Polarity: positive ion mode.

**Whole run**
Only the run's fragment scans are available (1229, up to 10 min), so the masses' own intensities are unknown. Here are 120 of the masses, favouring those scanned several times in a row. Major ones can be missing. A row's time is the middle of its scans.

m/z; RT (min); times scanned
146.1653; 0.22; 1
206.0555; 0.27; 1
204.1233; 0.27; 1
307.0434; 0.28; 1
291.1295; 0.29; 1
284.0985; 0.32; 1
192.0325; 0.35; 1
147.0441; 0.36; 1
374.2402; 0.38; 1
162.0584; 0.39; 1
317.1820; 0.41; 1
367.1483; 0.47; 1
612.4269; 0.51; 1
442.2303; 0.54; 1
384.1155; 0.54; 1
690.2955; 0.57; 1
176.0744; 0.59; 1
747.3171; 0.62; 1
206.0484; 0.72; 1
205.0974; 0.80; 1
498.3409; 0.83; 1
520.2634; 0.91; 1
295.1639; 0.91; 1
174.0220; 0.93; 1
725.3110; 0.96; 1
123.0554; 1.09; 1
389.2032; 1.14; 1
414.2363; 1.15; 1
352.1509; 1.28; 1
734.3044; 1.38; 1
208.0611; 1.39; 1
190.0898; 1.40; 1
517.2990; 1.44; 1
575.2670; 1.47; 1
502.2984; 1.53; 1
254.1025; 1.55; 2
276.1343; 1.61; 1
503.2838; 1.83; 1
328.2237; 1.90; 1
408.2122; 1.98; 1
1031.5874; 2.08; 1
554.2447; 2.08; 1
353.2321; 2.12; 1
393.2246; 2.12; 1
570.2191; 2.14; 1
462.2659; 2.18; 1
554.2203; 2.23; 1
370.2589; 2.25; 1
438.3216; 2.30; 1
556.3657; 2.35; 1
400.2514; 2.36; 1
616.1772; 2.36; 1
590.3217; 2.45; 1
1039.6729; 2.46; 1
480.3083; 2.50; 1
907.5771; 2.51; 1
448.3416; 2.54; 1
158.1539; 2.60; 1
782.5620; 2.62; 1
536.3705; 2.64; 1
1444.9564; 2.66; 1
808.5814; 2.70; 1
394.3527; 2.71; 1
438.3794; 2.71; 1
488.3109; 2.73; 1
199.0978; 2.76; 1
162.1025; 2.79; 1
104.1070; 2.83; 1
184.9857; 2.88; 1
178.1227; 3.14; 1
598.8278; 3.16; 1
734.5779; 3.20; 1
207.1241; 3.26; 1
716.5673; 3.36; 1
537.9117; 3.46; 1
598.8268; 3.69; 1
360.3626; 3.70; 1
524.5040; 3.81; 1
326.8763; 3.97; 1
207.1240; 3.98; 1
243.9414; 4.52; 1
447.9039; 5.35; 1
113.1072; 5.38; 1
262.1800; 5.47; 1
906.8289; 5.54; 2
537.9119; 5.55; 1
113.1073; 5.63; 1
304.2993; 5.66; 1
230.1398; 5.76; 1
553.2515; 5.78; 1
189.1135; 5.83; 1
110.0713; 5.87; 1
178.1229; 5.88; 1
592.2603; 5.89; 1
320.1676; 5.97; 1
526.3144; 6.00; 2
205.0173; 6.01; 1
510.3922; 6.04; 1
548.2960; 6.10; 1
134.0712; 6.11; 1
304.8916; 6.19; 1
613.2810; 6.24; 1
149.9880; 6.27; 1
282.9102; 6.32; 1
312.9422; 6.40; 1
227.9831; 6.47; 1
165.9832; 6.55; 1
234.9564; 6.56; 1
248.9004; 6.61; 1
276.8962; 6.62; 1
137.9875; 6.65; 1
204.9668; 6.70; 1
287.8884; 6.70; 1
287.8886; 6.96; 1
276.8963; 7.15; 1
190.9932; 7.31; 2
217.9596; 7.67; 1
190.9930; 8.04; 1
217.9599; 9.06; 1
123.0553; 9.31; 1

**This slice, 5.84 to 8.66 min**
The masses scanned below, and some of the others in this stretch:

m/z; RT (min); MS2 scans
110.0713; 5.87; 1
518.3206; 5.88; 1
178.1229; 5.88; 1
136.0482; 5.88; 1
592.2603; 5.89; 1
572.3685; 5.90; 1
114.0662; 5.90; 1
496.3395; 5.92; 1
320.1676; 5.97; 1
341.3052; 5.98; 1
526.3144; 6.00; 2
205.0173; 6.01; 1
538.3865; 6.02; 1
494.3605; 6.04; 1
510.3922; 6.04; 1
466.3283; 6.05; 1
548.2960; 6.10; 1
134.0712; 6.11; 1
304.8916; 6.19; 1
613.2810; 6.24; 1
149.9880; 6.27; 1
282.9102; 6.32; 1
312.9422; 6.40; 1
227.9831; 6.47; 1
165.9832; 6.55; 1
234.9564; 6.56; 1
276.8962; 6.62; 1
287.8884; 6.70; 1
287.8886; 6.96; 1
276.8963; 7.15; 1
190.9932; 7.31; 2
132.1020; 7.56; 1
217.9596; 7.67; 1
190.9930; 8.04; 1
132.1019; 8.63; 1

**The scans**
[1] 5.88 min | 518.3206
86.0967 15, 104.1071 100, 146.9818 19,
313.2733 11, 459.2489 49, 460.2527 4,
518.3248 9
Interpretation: LPC 16:0, C24H50NO7P, [M+Na]+ (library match). Compound class: lysophosphatidylcholine.
Peaks:
86.0967: C5H12N+
104.1071: C5H14NO+
146.9818: C2H5NaO4P+
313.2733: C19H37O3+
459.2489: C21H41NaO7P+ loss of C3H9N
518.3248: C24H50NNaO7P+ (precursor)

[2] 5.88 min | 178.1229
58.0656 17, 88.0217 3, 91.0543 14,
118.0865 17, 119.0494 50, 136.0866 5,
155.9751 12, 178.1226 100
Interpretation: Likely formula C11H16NO ([M]+, ion C11H16NO+). A better scan would help confirm this. Confidence 0.81.
Structure candidates for C11H16NO [M]+, most likely first:
0.13 trimethyl(phenacyl)azanium, C[N+](C)(C)CC(=O)c1ccccc1
0.11 (2-formylphenyl)methyl-trimethylazanium, C[N+](C)(C)Cc1ccccc1C=O
0.04 (4-formylphenyl)methyl-trimethylazanium, C[N+](C)(C)Cc1ccc(C=O)cc1
0.72 something else
Peaks:
58.0656: C3H8N+ loss of C8H8O
91.0543: C7H7+ loss of C4H9NO
119.0494: C8H7O+ loss of C3H9N
178.1226: C11H16NO+ (precursor)

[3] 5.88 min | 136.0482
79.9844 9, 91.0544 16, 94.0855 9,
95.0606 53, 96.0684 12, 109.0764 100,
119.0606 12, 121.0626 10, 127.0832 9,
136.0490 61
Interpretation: The ion is C4H7N3NaO+. This ion alone may not settle the call.

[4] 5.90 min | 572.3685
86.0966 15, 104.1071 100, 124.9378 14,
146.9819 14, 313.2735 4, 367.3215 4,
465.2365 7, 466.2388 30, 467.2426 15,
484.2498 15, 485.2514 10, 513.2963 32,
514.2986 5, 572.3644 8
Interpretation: Likely formula C28H56NO7P ([M+Na]+, ion C28H56NNaO7P+). Confidence 0.94.
Peaks:
86.0966: C5H12N+
104.1071: C5H14NO+
146.9819: C2H5NaO4P+
313.2735: C19H37O3+
367.3215: C23H43O3+
513.2963: C25H47NaO7P+ loss of C3H9N
572.3644: C28H56NNaO7P+ (precursor)

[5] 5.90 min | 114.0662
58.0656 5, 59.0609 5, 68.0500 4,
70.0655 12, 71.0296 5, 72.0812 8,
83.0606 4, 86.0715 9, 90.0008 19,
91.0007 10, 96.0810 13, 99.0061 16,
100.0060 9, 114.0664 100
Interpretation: The ion is C4H8N3O+. A better scan would help confirm this.

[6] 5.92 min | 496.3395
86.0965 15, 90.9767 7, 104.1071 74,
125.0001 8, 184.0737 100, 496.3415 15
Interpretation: Comes out with scan 1, and together they fit one molecule, C24H50NO7P, as [M+Na]+ there and [M+H]+ here. lysophosphatidylcholine; LPC 16:0; C24H50NO7P; [M+H]+.
Peaks:
86.0965: C5H12N+
104.1071: C5H14NO+
125.0001: C2H6O4P+
184.0737: C5H15NO4P+
496.3415: C24H51NO7P+ (precursor)

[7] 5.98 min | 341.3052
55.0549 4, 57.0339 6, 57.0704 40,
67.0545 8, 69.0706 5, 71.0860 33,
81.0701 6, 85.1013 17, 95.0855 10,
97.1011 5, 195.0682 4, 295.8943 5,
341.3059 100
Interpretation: The ion is C21H41O3+. Confidence 1.00. Class: Glycerolipids.
Peaks:
55.0549: C4H7+
57.0339: C3H5O+
57.0704: C4H9+
67.0545: C5H7+
69.0706: C5H9+
71.0860: C5H11+
81.0701: C6H9+
85.1013: C6H13+
95.0855: C7H11+
97.1011: C7H13+
341.3059: C21H41O3+ (precursor)

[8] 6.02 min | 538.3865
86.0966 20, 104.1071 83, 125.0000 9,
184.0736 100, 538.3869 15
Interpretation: Level 3: LPC 19:0 | C27H56NO7P | [M+H]+.
Peaks:
86.0966: C5H12N+
104.1071: C5H14NO+
125.0000: C2H6O4P+
184.0736: C5H15NO4P+
538.3869: C27H57NO7P+ (precursor)

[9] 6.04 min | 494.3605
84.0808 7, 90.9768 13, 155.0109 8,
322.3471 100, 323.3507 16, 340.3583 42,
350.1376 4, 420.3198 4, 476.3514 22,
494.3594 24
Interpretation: [M+H]+ of C25H52NO6P. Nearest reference: LPE O-20:1; the fit is partial. The chain is known only by its carbons and double bonds. (ether lysophosphatidylethanolamine).
Peaks:
155.0109: C3H8O5P+
322.3471: C22H44N+ loss of C3H9O6P
340.3583: C22H46NO+ loss of C3H7O5P
476.3514: C25H51NO5P+ loss of H2O
494.3594: C25H53NO6P+ (precursor)

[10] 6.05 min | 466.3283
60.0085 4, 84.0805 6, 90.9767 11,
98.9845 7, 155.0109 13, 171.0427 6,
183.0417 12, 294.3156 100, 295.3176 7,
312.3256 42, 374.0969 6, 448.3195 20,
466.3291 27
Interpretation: Likely formula C23H48NO6P ([M+H]+, ion C23H49NO6P+). Confidence 0.95. Class: Glycerophospholipids.
Structure candidates for C23H48NO6P [M+H]+, most likely first:
0.09 CCCCCCCCC=CCCCCCCCCNCCOP(=O)(O)OCC(O)CO (in silico)
0.91 something else
Peaks:
60.0085: CH2NO2+
84.0805: C5H10N+
98.9845: H4O4P+
155.0109: C3H8O5P+
171.0427: C4H12O5P+
183.0417: C5H12O5P+
294.3156: C20H40N+ loss of C3H9O6P
312.3256: C20H42NO+ loss of C3H7O5P
448.3195: C23H47NO5P+ loss of H2O
466.3291: C23H49NO6P+ (precursor)

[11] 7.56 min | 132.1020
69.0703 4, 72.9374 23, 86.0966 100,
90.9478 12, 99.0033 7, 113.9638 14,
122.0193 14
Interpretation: Likely formula C6H13NO2 ([M+H]+, ion C6H14NO2+). Confidence 0.99.
Structure candidates for C6H13NO2 [M+H]+, most likely first:
0.29 Leucine, CC(C)CC(N)C(=O)O
0.12 Isoleucine, CCC(C)C(N)C(=O)O
0.05 Norleucine, CCCCC(N)C(=O)O
0.54 something else
Peaks:
69.0703: C5H9+ loss of CH5NO2
86.0966: C5H12N+ loss of CH2O2

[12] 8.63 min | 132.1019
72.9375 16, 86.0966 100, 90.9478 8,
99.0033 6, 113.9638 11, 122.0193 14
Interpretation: Likely formula C6H13NO2 ([M+H]+, ion C6H14NO2+). Confidence 0.99. Class: Carboxylic acids and derivatives.
Structure candidates for C6H13NO2 [M+H]+, most likely first:
0.29 Leucine, CC(C)CC(N)C(=O)O
0.12 Isoleucine, CCC(C)C(N)C(=O)O
0.05 Norleucine, CCCCC(N)C(=O)O
0.54 something else
Peaks:
86.0966: C5H12N+ loss of CH2O2

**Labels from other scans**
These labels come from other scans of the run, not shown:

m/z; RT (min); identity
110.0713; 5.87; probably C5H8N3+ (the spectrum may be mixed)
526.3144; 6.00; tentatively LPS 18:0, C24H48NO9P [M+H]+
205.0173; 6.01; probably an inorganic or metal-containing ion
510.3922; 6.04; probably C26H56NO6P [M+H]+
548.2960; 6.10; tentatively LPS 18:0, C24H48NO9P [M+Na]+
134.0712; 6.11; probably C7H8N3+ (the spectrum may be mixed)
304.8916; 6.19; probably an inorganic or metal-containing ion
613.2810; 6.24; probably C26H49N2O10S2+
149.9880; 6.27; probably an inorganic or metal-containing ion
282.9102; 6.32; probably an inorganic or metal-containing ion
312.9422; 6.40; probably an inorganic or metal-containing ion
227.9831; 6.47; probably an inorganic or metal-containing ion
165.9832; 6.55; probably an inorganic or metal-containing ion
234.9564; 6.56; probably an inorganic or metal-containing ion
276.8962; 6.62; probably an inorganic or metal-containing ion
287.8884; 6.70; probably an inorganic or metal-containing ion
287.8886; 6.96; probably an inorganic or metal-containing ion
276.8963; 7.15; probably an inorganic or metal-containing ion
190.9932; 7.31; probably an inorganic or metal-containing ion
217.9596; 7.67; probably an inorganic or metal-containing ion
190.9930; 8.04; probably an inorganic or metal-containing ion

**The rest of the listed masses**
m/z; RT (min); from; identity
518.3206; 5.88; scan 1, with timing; probably [M+Na]+ of the molecule that gives 496.3395 (LPC 16:0)
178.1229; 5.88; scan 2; probably C11H16NO [M]+
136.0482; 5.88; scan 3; probably C4H7N3NaO+
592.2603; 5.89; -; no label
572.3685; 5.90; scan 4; probably C28H56NO7P [M+Na]+
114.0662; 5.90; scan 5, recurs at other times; probably C4H8N3O+ (perhaps background, or a peak's tail)
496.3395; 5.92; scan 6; LPC 16:0, C24H50NO7P [M+H]+
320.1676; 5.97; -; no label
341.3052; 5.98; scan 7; C21H41O3+
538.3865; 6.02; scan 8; LPC 19:0, C27H56NO7P [M+H]+
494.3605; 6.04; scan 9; tentatively LPE O-20:1 or an isomer, C25H52NO6P [M+H]+
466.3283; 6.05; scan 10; probably C23H48NO6P [M+H]+
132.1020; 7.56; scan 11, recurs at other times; probably C6H13NO2 [M+H]+ (perhaps background, or a peak's tail)
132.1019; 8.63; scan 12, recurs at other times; probably C6H13NO2 [M+H]+ (perhaps background, or a peak's tail)

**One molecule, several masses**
- At 5.92 min, 2 masses probably come from one molecule, LPC 16:0 (C24H50NO7P): 496.3395 [M+H]+ and 518.3206 [M+Na]+.